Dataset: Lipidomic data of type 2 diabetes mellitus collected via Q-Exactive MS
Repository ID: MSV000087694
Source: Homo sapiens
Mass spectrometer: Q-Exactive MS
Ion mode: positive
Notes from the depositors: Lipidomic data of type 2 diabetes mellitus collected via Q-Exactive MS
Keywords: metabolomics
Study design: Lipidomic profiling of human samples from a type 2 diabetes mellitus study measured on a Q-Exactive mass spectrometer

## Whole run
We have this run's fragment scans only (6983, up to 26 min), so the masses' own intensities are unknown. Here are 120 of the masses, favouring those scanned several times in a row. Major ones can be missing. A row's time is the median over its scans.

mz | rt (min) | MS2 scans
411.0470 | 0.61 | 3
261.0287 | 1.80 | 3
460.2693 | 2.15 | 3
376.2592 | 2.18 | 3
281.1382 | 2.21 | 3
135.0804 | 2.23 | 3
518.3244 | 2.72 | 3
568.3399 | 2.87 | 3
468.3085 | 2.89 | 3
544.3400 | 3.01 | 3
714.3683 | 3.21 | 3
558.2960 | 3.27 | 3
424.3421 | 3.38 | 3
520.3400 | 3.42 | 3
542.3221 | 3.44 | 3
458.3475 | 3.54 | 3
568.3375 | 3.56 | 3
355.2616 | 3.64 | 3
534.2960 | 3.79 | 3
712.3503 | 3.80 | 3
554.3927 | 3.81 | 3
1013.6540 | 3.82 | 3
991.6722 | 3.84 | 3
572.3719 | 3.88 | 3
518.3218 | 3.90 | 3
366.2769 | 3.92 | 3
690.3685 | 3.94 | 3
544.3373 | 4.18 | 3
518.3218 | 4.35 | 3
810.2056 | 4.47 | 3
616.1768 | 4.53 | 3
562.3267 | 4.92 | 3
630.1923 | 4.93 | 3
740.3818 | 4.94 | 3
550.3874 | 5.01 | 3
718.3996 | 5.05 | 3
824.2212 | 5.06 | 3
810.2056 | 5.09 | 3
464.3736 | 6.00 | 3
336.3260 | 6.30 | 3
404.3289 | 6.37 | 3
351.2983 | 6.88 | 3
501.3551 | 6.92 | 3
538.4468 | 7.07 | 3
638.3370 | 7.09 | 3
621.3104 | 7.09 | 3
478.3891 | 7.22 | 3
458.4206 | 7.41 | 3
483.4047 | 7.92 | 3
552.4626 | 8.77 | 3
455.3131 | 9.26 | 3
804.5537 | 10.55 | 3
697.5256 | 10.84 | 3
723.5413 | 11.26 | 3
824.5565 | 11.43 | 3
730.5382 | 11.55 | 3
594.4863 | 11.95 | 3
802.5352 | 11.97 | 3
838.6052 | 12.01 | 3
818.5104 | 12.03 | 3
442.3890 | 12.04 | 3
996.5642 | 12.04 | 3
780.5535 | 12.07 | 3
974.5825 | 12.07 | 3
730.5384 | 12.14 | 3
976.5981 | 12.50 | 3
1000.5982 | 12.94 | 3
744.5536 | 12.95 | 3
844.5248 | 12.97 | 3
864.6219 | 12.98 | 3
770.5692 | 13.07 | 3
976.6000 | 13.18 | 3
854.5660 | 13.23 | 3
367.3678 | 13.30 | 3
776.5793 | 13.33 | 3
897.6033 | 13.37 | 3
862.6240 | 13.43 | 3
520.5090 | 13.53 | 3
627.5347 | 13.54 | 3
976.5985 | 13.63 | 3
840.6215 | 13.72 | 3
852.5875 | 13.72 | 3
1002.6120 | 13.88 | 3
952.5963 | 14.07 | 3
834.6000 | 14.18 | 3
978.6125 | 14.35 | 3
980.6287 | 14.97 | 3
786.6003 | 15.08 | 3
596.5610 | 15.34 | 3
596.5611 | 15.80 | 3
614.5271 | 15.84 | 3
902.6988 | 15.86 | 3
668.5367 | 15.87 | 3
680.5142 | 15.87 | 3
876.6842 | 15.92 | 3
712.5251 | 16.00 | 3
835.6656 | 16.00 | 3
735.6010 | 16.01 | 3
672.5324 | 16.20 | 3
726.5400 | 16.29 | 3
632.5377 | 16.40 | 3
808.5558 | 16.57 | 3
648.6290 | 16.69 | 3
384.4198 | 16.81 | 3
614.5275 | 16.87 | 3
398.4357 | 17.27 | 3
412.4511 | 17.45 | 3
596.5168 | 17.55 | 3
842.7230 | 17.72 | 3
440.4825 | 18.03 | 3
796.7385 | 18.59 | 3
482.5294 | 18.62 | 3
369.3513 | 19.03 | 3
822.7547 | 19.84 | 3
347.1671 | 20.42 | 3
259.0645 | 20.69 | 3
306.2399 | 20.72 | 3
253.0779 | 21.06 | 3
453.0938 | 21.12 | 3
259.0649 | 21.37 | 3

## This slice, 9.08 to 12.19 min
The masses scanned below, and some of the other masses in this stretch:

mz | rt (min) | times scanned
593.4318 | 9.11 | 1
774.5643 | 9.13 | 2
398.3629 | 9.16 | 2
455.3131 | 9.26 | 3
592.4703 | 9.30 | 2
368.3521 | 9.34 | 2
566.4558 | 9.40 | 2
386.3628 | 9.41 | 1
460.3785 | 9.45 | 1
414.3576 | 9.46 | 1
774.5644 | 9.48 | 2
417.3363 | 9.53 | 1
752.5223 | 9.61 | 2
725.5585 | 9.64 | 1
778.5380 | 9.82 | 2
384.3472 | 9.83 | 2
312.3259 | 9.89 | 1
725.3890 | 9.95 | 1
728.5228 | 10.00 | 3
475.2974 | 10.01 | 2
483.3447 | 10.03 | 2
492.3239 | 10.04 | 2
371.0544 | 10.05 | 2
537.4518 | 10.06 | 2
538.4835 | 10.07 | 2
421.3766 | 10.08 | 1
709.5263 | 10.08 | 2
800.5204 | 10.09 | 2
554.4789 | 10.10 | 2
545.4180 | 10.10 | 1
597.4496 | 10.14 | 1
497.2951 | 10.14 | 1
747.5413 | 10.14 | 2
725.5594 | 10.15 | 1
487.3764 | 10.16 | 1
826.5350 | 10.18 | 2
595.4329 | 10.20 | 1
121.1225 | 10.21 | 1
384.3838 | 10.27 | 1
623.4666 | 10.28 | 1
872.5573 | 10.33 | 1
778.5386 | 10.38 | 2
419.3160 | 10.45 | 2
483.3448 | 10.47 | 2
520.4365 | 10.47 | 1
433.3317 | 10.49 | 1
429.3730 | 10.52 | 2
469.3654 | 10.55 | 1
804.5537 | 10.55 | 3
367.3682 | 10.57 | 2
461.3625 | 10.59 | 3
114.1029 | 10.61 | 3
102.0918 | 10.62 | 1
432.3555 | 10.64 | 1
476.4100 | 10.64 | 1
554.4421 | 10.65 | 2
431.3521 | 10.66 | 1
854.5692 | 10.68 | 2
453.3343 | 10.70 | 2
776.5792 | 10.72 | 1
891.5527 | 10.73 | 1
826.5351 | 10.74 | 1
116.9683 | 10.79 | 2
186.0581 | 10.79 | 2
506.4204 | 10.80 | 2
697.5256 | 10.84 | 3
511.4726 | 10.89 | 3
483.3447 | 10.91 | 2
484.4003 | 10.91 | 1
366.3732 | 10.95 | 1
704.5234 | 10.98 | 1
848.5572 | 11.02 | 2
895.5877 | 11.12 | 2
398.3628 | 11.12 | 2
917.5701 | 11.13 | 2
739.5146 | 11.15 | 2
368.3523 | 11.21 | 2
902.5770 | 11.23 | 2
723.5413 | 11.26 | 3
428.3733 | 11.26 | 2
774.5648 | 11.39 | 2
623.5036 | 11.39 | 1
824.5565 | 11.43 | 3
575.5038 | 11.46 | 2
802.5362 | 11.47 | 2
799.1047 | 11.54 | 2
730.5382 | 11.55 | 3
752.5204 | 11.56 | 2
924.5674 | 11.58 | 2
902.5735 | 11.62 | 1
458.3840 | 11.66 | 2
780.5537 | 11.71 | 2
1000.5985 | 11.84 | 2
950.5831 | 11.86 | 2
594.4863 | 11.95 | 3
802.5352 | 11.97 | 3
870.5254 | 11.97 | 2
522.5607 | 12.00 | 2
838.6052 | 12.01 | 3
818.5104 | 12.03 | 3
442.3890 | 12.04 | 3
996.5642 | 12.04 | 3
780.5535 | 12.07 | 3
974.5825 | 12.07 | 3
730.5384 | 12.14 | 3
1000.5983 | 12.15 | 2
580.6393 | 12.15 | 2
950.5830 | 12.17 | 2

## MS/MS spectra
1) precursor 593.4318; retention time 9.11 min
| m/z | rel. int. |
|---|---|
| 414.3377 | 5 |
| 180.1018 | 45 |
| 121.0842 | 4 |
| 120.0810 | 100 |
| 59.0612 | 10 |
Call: Ion C37H57N2O4+, likely [M+H]+ of C37H56N2O4; structure open. Estimated probability 0.97. Likely class: Carboxylic acids and derivatives.
Assigned peaks: 59.0612 = C2H7N2+; 120.0810 = C8H10N+; 180.1018 = C10H14NO2+; 414.3377 = C27H44NO2+ (C10H13NO2 lost)
Ranked candidates for C37H56N2O4 [M+H]+: CCCCCCCCCCCCCCCCCC(=O)NC(Cc1ccccc1)C(=O)NC(Cc1ccccc1)C(=O)OC (in silico) 0.15; something else 0.85

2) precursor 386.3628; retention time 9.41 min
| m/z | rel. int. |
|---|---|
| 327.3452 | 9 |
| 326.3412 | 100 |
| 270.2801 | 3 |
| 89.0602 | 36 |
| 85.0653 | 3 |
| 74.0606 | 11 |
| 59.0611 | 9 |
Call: The ion is C23H48NO3+.

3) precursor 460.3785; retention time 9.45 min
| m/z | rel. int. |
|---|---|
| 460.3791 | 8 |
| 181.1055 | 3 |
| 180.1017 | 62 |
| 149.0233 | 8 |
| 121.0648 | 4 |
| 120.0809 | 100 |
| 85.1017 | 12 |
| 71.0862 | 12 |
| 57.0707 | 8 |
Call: Ion C29H50NO3+, likely [M+H]+ of C29H49NO3; structure open. Estimated probability 0.97. Likely class: Carboxylic acids and derivatives.
Assigned peaks: 57.0707 = C4H9+; 71.0862 = C5H11+; 85.1017 = C6H13+; 120.0809 = C8H10N+; 149.0233 = C8H5O3+; 180.1017 = C10H14NO2+; 460.3791 = C29H50NO3+ precursor
Ranked candidates for C29H49NO3 [M+H]+: Phe-C20:0, CCCCCCCCCCCCCCCCCCCC(=O)NC(Cc1ccccc1)C(=O)O 0.09; CCCCCCCCCCCCCCCCCCC(=O)NC(Cc1ccccc1)C(=O)OC (in silico) 0.07; something else 0.84

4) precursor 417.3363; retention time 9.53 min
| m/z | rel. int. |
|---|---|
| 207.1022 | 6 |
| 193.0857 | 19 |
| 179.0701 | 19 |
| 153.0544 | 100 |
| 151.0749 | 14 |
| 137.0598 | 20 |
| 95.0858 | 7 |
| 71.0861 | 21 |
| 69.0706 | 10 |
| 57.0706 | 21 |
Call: The ion is C27H45O3+. Estimated probability 1.00.
Assigned peaks: 57.0706 = C4H9+; 69.0706 = C5H9+; 71.0861 = C5H11+; 95.0858 = C7H11+; 137.0598 = C8H9O2+; 151.0749 = C9H11O2+; 153.0544 = C8H9O3+; 179.0701 = C10H11O3+; 193.0857 = C11H13O3+; 207.1022 = C12H15O3+

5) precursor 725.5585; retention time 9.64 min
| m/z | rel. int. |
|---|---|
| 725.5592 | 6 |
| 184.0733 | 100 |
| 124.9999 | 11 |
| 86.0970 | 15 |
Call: [M+H]+ of SM 36:4;O2, C41H77N2O6P. Estimated probability 0.90.
Assigned peaks: 86.0970 = C5H12N+; 124.9999 = C2H6O4P+; 184.0733 = C5H15NO4P+; 725.5592 = C41H78N2O6P+ precursor

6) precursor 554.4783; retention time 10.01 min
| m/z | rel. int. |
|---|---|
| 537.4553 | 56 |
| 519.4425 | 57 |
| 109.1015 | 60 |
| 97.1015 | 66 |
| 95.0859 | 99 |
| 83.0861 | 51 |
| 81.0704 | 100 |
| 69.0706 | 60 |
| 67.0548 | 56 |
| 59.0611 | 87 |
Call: Ion C33H64NO5+, likely [M+NH4]+ of C33H60O5; structure open. Estimated probability 0.90.
Assigned peaks: 67.0548 = C5H7+; 69.0706 = C5H9+; 81.0704 = C6H9+; 83.0861 = C6H11+; 95.0859 = C7H11+; 97.1015 = C7H13+; 109.1015 = C8H13+; 519.4425 = C33H59O4+ (H2O + NH3 lost)

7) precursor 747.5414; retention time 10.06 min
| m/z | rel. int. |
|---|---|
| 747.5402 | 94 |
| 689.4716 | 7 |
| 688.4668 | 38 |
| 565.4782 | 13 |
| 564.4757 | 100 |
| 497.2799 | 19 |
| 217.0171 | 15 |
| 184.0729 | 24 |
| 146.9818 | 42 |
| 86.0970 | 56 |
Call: Ion C41H77N2NaO6P+, likely [M+Na]+ of C41H77N2O6P; structure open. Estimated probability 0.98.
Assigned peaks: 86.0970 = C5H12N+; 146.9818 = C2H5NaO4P+; 747.5402 = C41H77N2NaO6P+ precursor

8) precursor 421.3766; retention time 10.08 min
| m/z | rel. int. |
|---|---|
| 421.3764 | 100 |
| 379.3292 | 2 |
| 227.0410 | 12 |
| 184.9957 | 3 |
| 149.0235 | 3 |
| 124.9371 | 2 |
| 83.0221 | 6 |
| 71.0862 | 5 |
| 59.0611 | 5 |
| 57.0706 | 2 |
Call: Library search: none. No confident formula. Low-mass fragments fit 71.0862 C5H11+.

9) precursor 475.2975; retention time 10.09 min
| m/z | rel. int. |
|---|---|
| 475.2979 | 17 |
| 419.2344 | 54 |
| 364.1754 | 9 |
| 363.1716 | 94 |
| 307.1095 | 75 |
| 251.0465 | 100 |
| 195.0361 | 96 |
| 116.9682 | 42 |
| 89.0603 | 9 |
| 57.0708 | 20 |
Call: Ion C28H44O4P+, likely [M+H]+ of C28H43O4P; structure open.

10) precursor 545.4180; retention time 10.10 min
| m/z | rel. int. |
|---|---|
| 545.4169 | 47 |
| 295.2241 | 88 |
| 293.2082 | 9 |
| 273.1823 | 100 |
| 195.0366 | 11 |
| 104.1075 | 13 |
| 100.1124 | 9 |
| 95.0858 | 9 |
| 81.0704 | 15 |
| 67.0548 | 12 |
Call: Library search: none. No confident formula. Low-mass fragments fit 104.1075 C5H14NO+, 100.1124 C6H14N+, 95.0858 C7H11+, 81.0704 C6H9+, 67.0548 C5H7+.

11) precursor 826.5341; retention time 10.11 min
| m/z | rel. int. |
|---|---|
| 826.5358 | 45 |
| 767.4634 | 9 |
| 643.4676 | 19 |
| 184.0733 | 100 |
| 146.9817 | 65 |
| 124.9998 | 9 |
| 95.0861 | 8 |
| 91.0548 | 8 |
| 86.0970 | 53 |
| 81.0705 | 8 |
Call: Best ion formula, uncertain: C46H78NNaO8P+. Estimated probability 0.84. Likely class: Glycerophospholipids.
Assigned peaks: 81.0705 = C6H9+; 86.0970 = C5H12N+; 91.0548 = C7H7+; 95.0861 = C7H11+; 146.9817 = C2H5NaO4P+; 767.4634 = C43H69NaO8P+ (C3H9N lost); 826.5358 = C46H78NNaO8P+ precursor

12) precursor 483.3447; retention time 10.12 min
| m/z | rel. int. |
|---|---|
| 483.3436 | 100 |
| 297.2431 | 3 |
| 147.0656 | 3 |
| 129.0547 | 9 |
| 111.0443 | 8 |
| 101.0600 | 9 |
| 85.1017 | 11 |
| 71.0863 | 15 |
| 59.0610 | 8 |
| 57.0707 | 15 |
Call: Ion C29H48NaO4+, likely [M+Na]+ of C29H48O4; structure open. Estimated probability 0.87. Likely class: Benzene and substituted derivatives. Another ion of the same compound would help confirm this.
Assigned peaks: 57.0707 = C4H9+; 71.0863 = C5H11+; 85.1017 = C6H13+; 101.0600 = C5H9O2+; 111.0443 = C6H7O2+; 129.0547 = C6H9O3+; 147.0656 = C6H11O4+; 297.2431 = C18H33O3+ (C11H15NaO lost); 483.3436 = C29H48NaO4+ precursor

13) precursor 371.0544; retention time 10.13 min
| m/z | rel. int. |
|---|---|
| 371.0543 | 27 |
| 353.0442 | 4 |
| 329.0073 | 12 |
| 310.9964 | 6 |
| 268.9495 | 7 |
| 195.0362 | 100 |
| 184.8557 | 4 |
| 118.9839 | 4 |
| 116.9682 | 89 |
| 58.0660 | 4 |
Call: Likely metal adduct ion. Estimated probability 0.78.

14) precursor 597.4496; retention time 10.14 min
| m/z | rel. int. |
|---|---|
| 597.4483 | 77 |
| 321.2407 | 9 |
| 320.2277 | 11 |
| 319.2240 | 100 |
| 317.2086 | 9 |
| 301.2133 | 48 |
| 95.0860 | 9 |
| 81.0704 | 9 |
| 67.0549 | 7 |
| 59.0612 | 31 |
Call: Best ion formula, uncertain: C36H62NaO5+. Another ion of the same compound would help confirm this.

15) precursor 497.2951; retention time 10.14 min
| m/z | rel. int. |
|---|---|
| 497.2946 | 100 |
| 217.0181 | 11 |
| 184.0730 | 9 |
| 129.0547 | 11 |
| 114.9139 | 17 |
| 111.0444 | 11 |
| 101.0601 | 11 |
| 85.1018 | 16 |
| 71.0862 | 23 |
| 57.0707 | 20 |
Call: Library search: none. No confident formula. Low-mass fragments fit 129.0547 C6H9O3+, 111.0444 C6H7O2+, 101.0601 C5H9O2+, 85.1018 C6H13+, 71.0862 C5H11+.

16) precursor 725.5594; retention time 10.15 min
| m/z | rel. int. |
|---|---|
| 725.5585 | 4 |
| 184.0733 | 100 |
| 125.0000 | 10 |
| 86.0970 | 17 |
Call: Appears at about the same time as scan 7, and together they fit one molecule, C41H77N2O6P, as [M+Na]+ there and [M+H]+ here. [M+H]+ of SM 36:4;O2, C41H77N2O6P. Estimated probability 0.90.
Assigned peaks: 86.0970 = C5H12N+; 125.0000 = C2H6O4P+; 184.0733 = C5H15NO4P+; 725.5585 = C41H78N2O6P+ precursor

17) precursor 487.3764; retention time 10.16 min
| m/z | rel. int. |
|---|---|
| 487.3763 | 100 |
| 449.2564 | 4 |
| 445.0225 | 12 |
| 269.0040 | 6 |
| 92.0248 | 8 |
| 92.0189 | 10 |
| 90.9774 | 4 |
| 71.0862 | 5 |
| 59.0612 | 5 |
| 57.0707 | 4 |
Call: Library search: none. No confident formula. Low-mass fragments fit 92.0248 C4H2N3+, 71.0862 C5H11+.

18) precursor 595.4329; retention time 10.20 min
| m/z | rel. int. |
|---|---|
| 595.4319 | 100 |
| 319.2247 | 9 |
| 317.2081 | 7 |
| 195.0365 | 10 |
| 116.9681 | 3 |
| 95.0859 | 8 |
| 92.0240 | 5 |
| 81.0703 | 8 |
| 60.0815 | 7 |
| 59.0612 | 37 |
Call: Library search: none. No confident formula. Low-mass fragments fit 95.0859 C7H11+, 81.0703 C6H9+, 60.0815 C3H10N+.

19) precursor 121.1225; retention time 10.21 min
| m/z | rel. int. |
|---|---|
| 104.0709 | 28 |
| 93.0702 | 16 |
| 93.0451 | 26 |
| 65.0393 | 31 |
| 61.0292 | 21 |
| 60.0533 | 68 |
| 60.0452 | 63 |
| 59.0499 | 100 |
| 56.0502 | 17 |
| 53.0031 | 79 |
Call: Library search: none. No confident formula.

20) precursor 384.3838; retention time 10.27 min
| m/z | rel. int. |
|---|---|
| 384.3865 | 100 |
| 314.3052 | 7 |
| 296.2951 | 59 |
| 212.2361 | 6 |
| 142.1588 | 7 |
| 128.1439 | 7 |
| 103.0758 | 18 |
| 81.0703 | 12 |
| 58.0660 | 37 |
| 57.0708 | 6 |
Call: The ion is C24H50NO2+. Estimated probability 0.99.
Assigned peaks: 57.0708 = C4H9+; 58.0660 = C3H8N+; 81.0703 = C6H9+; 103.0758 = C5H11O2+; 128.1439 = C8H18N+; 142.1588 = C9H20N+; 296.2951 = C19H38NO+ (C5H12O lost); 384.3865 = C24H50NO2+ precursor

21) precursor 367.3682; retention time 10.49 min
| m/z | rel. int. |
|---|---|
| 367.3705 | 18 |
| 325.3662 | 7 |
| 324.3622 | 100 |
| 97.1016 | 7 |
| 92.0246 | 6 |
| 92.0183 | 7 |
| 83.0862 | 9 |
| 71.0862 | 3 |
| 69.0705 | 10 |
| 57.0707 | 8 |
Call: Ion C23H47N2O+, likely [M+H]+ of C23H46N2O; structure open.

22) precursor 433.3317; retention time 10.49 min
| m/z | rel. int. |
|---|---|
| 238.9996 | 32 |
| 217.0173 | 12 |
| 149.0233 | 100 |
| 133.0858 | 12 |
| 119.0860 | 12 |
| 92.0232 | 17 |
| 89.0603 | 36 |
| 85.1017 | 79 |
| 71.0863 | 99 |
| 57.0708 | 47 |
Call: Ion C27H45O4+, likely [M+H]+ of C27H44O4; structure open. Estimated probability 0.88. Likely class: Benzene and substituted derivatives.
Assigned peaks: 57.0708 = C4H9+; 71.0863 = C5H11+; 85.1017 = C6H13+; 119.0860 = C9H11+; 149.0233 = C8H5O3+
Ranked candidates for C27H44O4 [M+H]+: CC(C)CCCCCCCOC(=O)c1ccccc1C(=O)OCCCCCCC(C)C 0.14; 2-O-decyl 1-O-nonyl benzene-1,2-dicarboxylate, CCCCCCCCCCOC(=O)c1ccccc1C(=O)OCCCCCCCCC 0.09; something else 0.77

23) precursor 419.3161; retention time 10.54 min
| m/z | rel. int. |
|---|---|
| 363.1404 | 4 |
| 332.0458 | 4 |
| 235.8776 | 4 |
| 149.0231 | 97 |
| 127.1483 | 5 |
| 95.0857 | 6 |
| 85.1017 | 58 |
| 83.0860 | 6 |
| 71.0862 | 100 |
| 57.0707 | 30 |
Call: Ion C26H43O4+, likely [M+H]+ of C26H42O4; structure open. Estimated probability 0.97. Likely class: Benzene and substituted derivatives.
Assigned peaks: 57.0707 = C4H9+; 71.0862 = C5H11+; 83.0860 = C6H11+; 85.1017 = C6H13+; 95.0857 = C7H11+; 127.1483 = C9H19+; 149.0231 = C8H5O3+

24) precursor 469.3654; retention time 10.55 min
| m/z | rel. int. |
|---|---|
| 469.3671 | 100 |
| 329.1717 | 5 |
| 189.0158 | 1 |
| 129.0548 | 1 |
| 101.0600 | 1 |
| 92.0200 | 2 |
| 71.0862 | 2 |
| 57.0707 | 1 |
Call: Best ion formula, uncertain: C29H50NaO3+. This scan alone may not settle the call.

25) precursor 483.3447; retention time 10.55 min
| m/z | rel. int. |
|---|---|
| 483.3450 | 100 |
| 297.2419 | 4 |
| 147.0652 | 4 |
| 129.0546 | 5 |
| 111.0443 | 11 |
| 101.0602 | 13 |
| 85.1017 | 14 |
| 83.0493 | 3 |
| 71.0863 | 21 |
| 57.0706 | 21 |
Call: Ion C29H48NaO4+, likely [M+Na]+ of C29H48O4; structure open. Estimated probability 0.87. Likely class: Benzene and substituted derivatives. Another ion of the same compound would help confirm this.
Assigned peaks: 57.0706 = C4H9+; 71.0863 = C5H11+; 83.0493 = C5H7O+; 85.1017 = C6H13+; 101.0602 = C5H9O2+; 111.0443 = C6H7O2+; 129.0546 = C6H9O3+; 147.0652 = C6H11O4+; 297.2419 = C16H34NaO3+ (C13H14O lost); 483.3450 = C29H48NaO4+ precursor

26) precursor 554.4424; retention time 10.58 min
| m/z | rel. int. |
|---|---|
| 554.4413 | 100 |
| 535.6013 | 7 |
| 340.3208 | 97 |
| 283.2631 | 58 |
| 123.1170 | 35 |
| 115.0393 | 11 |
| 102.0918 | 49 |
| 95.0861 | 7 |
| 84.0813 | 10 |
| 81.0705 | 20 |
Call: The ion is C32H60NO6+. Estimated probability 0.96. Likely class: Fatty Acyls.
Assigned peaks: 81.0705 = C6H9+; 84.0813 = C5H10N+; 95.0861 = C7H11+; 102.0918 = C5H12NO+; 115.0393 = C5H7O3+; 123.1170 = C9H15+; 283.2631 = C18H35O2+; 554.4413 = C32H60NO6+ precursor

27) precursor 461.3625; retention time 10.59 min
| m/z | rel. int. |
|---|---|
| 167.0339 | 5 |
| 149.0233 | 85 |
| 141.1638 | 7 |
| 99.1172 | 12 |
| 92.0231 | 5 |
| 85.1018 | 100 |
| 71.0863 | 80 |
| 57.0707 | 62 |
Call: [M+H]+ of C29H48O4; a weak lead is CC(C)CCCCCCCCOC(=O)c1ccccc1C(=O)OCCCCCCCC(C)C or something close to it. Estimated probability 0.51. Likely class: Benzene and substituted derivatives.
Assigned peaks: 57.0707 = C4H9+; 71.0863 = C5H11+; 85.1018 = C6H13+; 99.1172 = C7H15+; 141.1638 = C10H21+; 149.0233 = C8H5O3+; 167.0339 = C8H7O4+
Ranked candidates for C29H48O4 [M+H]+: CC(C)CCCCCCCCOC(=O)c1ccccc1C(=O)OCCCCCCCC(C)C 0.16; 1-O-decyl 2-O-undecyl benzene-1,2-dicarboxylate, CCCCCCCCCCCOC(=O)c1ccccc1C(=O)OCCCCCCCCCC 0.08; CC(C)CCCCCCCCCCOC(=O)c1ccccc1C(=O)OCCCCCC(C)C 0.05; 1-O-decyl 2-O-(9-methyldecyl) benzene-1,2-dicarboxylate, CCCCCCCCCCOC(=O)c1ccccc1C(=O)OCCCCCCCCC(C)C 0.04; 2-O-(8-methylnonyl) 1-O-undecyl benzene-1,2-dicarboxylate, CCCCCCCCCCCOC(=O)c1ccccc1C(=O)OCCCCCCCC(C)C 0.03; something else 0.64

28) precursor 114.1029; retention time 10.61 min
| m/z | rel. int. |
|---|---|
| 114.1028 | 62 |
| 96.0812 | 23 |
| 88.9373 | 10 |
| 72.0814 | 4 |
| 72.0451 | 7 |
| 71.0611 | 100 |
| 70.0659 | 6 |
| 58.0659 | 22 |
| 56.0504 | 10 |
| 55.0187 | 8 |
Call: Ion C5H12N3+, likely [M+H]+ of C5H11N3; structure open. Estimated probability 0.73.
Assigned peaks: 56.0504 = C3H6N+ (C2H6N2 lost); 58.0659 = C3H8N+ (C2H4N2 lost); 70.0659 = C4H8N+ (CH4N2 lost); 71.0611 = C3H7N2+ (C2H5N lost); 72.0814 = C4H10N+ (CH2N2 lost); 114.1028 = C5H12N3+ precursor

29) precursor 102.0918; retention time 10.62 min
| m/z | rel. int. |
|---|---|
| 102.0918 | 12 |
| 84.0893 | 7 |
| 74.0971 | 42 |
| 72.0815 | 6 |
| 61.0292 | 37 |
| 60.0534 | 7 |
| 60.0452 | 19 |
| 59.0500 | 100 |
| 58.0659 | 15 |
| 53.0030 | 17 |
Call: Best ion formula, uncertain: C5H12NO+. Estimated probability 0.90.
Assigned peaks: 58.0659 = C3H8N+ (C2H4O lost); 59.0500 = C3H7O+ (C2H5N lost); 60.0452 = C2H6NO+ (C3H6 lost); 72.0815 = C4H10N+ (CH2O lost); 74.0971 = C4H12N+ (CO lost); 102.0918 = C5H12NO+ precursor

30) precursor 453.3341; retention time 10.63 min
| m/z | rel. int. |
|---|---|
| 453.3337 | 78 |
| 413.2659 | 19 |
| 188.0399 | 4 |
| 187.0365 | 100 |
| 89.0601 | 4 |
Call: Ion C28H46NaO3+, likely [M+Na]+ of C28H46O3; structure open. Another ion of the same compound would help confirm this. Estimated probability 0.71.
Assigned peaks: 187.0365 = C9H8NaO3+; 453.3337 = C28H46NaO3+ precursor

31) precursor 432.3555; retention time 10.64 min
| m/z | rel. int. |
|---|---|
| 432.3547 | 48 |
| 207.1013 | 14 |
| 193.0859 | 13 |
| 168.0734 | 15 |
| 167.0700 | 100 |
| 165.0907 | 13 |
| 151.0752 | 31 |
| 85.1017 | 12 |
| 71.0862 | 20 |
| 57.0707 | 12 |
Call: Best ion formula, uncertain: C28H47O3+. What was isolated is the M+1 isotope of that ion. Estimated probability 0.87.

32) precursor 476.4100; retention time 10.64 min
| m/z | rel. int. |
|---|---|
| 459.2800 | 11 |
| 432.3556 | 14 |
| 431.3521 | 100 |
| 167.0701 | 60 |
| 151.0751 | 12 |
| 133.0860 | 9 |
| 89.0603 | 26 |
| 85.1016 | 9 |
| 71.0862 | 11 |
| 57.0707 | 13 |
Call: Best ion formula, uncertain: C30H54NO3+. The call may need more than this one scan. Estimated probability 0.59.
Assigned peaks: 57.0707 = C4H9+; 71.0862 = C5H11+; 85.1016 = C6H13+; 151.0751 = C9H11O2+; 167.0701 = C9H11O3+; 431.3521 = C28H47O3+ (C2H7N lost)

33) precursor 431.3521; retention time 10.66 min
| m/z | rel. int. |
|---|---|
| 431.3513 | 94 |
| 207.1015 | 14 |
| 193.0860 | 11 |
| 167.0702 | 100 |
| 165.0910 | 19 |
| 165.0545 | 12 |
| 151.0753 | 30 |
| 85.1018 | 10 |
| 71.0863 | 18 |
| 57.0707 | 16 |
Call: Elutes with scan 30, and together they fit one molecule, C28H46O3, as [M+Na]+ there and [M+H]+ here. That would make the ion C28H47O3+.
Assigned peaks: 57.0707 = C4H9+; 71.0863 = C5H11+; 85.1018 = C6H13+; 151.0753 = C9H11O2+; 165.0545 = C9H9O3+; 165.0910 = C10H13O2+; 167.0702 = C9H11O3+; 193.0860 = C11H13O3+; 207.1015 = C12H15O3+; 431.3513 = C28H47O3+ precursor
Ranked candidates for C28H46O3 [M+H]+: CC(=CCC1=C(O)C(C)=C(C)C(=O)C1=O)CCCC(C)CCCC(C)CCCC(C)C 0.25; CC1=C(C)C2=C(CCC(C)(CCCC(C)CCCC(C)CCCC(C)C)O2)C(=O)C1=O 0.19; 2-hexadecyl-2,7,8-trimethyl-3,4-dihydrochromene-5,6-dione, CCCCCCCCCCCCCCCCC1(C)CCC2=C(O1)C(C)=C(C)C(=O)C2=O 0.03; something else 0.53

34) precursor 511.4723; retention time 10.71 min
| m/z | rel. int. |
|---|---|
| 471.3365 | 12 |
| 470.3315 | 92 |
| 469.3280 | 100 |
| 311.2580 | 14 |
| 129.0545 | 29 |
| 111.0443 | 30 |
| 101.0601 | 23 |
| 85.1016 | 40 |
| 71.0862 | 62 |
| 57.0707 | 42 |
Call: The ion is C32H63O4+. Estimated probability 0.99. Likely class: Fatty Acyls.
Assigned peaks: 57.0707 = C4H9+; 71.0862 = C5H11+; 85.1016 = C6H13+; 101.0601 = C5H9O2+; 111.0443 = C6H7O2+; 129.0545 = C6H9O3+

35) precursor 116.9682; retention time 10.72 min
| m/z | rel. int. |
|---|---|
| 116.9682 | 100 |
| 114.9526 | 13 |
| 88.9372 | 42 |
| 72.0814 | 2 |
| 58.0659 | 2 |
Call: Likely inorganic or metal-containing ion. Estimated probability 0.80.

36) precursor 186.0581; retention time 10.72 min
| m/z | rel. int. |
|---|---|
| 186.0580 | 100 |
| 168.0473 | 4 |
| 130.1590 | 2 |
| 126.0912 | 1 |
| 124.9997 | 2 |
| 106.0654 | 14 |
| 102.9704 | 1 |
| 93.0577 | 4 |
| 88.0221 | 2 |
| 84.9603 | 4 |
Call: Best ion formula, uncertain: C8H12NO2S+. Estimated probability 0.62.
Assigned peaks: 88.0221 = C3H6NS+ (C5H6O2 lost); 93.0577 = C6H7N+•; 106.0654 = C7H8N+ (CH4O2S lost); 126.0912 = C7H12NO+ (COS lost); 168.0473 = C8H10NOS+ (H2O lost); 186.0580 = C8H12NO2S+ precursor

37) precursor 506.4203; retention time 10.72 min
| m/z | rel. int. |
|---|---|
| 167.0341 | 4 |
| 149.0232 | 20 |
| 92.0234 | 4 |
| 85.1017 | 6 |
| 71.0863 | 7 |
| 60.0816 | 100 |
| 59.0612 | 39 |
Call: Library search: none. No confident formula. Low-mass fragments fit 85.1017 C6H13+, 71.0863 C5H11+.

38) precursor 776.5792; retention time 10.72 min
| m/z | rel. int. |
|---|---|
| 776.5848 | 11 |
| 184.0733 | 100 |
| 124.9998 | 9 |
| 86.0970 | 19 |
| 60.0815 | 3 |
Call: Ion C42H83NO9P+, likely [M+H]+ of C42H82NO9P; structure open. Estimated probability 0.85. Likely class: Glycerophospholipids.
Assigned peaks: 86.0970 = C5H12N+; 124.9998 = C2H6O4P+; 184.0733 = C5H15NO4P+; 776.5848 = C42H83NO9P+ precursor

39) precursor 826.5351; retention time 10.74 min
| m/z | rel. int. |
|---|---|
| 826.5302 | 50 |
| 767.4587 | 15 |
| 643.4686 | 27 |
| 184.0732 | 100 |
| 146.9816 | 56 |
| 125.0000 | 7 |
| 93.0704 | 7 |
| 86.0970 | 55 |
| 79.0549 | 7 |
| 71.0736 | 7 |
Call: Best ion formula, uncertain: C46H78NNaO8P+. Estimated probability 0.84. Likely class: Glycerophospholipids.
Assigned peaks: 79.0549 = C6H7+; 86.0970 = C5H12N+; 93.0704 = C7H9+; 146.9816 = C2H5NaO4P+; 643.4686 = C34H69NaO7P+ (C12H9NO lost); 826.5302 = C46H78NNaO8P+ precursor

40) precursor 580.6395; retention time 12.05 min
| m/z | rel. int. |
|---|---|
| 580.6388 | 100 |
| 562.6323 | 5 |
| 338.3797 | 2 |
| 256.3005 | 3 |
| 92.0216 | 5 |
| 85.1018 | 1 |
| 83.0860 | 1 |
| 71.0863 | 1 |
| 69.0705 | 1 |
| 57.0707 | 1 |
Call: The ion is C39H82NO+.

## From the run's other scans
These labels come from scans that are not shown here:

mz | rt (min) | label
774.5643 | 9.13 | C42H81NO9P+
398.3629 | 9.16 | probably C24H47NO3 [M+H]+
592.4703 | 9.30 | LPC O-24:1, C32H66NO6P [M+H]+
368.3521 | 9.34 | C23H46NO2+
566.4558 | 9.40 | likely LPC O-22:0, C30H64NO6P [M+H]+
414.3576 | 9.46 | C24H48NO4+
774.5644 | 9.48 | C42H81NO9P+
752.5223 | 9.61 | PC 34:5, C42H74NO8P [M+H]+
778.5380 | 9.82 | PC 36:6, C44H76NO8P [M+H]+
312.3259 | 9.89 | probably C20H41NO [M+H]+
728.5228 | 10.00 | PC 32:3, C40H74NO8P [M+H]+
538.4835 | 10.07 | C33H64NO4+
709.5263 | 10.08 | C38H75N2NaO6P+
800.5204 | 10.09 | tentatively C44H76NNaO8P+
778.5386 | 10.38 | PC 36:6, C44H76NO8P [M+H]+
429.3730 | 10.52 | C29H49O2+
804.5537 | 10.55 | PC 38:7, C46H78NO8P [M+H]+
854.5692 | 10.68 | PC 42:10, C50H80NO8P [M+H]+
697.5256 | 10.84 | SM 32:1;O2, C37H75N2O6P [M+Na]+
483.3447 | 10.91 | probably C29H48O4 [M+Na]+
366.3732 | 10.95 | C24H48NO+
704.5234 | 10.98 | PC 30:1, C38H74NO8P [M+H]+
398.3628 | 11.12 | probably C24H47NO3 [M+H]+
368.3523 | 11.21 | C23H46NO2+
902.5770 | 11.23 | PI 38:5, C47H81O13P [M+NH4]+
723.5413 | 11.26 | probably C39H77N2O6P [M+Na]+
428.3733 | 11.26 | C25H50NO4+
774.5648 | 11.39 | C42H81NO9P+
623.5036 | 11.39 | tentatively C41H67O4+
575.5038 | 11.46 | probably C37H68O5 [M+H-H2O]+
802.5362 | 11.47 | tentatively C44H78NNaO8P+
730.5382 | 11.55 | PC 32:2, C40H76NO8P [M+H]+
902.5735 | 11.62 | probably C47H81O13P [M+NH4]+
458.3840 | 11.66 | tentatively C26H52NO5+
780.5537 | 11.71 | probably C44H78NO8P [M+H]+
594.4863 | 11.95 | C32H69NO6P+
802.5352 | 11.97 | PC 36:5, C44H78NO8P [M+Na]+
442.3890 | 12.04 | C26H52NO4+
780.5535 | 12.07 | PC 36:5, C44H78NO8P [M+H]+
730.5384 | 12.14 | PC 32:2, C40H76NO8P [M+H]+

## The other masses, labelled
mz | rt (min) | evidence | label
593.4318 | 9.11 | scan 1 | probably C37H56N2O4 [M+H]+
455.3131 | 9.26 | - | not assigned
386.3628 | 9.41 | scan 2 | probably C23H48NO3+
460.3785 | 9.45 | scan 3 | probably C29H49NO3 [M+H]+
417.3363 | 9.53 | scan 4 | C27H45O3+
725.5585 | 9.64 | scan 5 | SM 36:4;O2, C41H77N2O6P [M+H]+
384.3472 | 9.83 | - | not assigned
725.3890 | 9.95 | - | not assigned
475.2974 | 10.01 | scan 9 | probably C28H43O4P [M+H]+
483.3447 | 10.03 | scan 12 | probably C29H48O4 [M+Na]+
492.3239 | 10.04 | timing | probably [M+NH4]+ of the molecule that gives 475.2974 (C28H43O4P)
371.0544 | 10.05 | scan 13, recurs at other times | probably a metal adduct ion (perhaps background, or a peak's tail)
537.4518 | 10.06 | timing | probably [M+H]+ of the molecule that gives 554.4789 (C33H60O5)
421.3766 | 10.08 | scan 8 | not assigned
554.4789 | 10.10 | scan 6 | probably C33H60O5 [M+NH4]+
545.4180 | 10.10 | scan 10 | not assigned
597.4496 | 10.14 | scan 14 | tentatively C36H62NaO5+
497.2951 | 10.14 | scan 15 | not assigned
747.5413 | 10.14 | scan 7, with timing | probably [M+Na]+ of the molecule that gives 725.5594 (SM 36:4;O2)
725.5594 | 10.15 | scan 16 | SM 36:4;O2, C41H77N2O6P [M+H]+
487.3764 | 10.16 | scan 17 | not assigned
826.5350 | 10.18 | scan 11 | tentatively C46H78NNaO8P+
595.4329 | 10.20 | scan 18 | not assigned
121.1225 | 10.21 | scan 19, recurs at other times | not assigned (perhaps background, or a peak's tail)
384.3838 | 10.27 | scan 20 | C24H50NO2+
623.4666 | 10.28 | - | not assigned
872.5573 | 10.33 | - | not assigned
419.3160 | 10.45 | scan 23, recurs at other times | probably C26H42O4 [M+H]+ (perhaps background, or a peak's tail)
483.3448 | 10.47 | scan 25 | probably C29H48O4 [M+Na]+
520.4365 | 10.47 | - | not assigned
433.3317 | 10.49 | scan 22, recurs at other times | probably C27H44O4 [M+H]+ (perhaps background, or a peak's tail)
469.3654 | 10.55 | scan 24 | tentatively C29H50NaO3+
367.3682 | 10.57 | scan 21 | probably C23H46N2O [M+H]+
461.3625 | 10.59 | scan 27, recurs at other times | tentatively CC(C)CCCCCCCCOC(=O)c1ccccc1C(=O)OCCCCCCCC(C)C or an isomer, C29H48O4 [M+H]+, usually a lab contaminant (perhaps background, or a peak's tail)
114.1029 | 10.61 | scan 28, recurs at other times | probably C5H11N3 [M+H]+ (perhaps background, or a peak's tail)
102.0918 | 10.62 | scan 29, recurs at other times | tentatively C5H12NO+ (perhaps background, or a peak's tail)
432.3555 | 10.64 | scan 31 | perhaps an isotope peak of C28H47O3+
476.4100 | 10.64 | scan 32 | tentatively C30H54NO3+
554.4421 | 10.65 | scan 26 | C32H60NO6+
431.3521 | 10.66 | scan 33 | probably C28H46O3 [M+H]+
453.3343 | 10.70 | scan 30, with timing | probably [M+Na]+ of the molecule that gives 431.3521 (C28H46O3)
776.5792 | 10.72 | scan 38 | probably C42H82NO9P [M+H]+
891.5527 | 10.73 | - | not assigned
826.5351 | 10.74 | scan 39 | tentatively C46H78NNaO8P+
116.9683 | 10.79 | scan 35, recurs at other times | probably an inorganic or metal-containing ion (perhaps background, or a peak's tail)
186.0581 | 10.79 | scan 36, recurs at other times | tentatively C8H12NO2S+ (perhaps background, or a peak's tail)
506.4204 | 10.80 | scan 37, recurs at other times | not assigned (perhaps background, or a peak's tail)
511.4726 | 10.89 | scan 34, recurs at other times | C32H63O4+ (perhaps background, or a peak's tail)
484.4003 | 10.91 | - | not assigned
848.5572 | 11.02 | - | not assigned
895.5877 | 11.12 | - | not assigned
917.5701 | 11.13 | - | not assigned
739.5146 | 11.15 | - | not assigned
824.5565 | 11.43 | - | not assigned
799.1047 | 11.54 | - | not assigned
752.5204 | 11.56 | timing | probably [M+Na]+ of the molecule that gives 730.5382 (PC 32:2)
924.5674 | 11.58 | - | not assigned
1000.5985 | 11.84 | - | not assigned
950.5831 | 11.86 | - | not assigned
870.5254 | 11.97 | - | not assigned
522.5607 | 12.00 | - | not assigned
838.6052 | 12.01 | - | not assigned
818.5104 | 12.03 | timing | probably [M+K]+ of the molecule that gives 780.5535 (PC 36:5)
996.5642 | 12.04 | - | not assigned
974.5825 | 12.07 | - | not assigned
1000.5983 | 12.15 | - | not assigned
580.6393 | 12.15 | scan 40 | probably C39H82NO+
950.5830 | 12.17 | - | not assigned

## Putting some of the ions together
- At 10.01 min, 2 masses probably come from one molecule, C28H43O4P: 475.2974 [M+H]+ and 492.3239 [M+NH4]+.
- At 10.10 min, 2 masses probably come from one molecule, C33H60O5: 554.4789 [M+NH4]+ and 537.4518 [M+H]+.
- At 10.15 min, 2 masses probably come from one molecule, SM 36:4;O2 (C41H77N2O6P): 725.5594 [M+H]+ and 747.5413 [M+Na]+.
- At 10.66 min, 2 masses probably come from one molecule, C28H46O3: 431.3521 [M+H]+ and 453.3343 [M+Na]+.
- At 11.55 min, 2 masses probably come from one molecule, PC 32:2 (C40H76NO8P): 730.5382 [M+H]+ and 752.5204 [M+Na]+.
- At 12.07 min, 2 masses probably come from one molecule, PC 36:5 (C44H78NO8P): 780.5535 [M+H]+ and 818.5104 [M+K]+.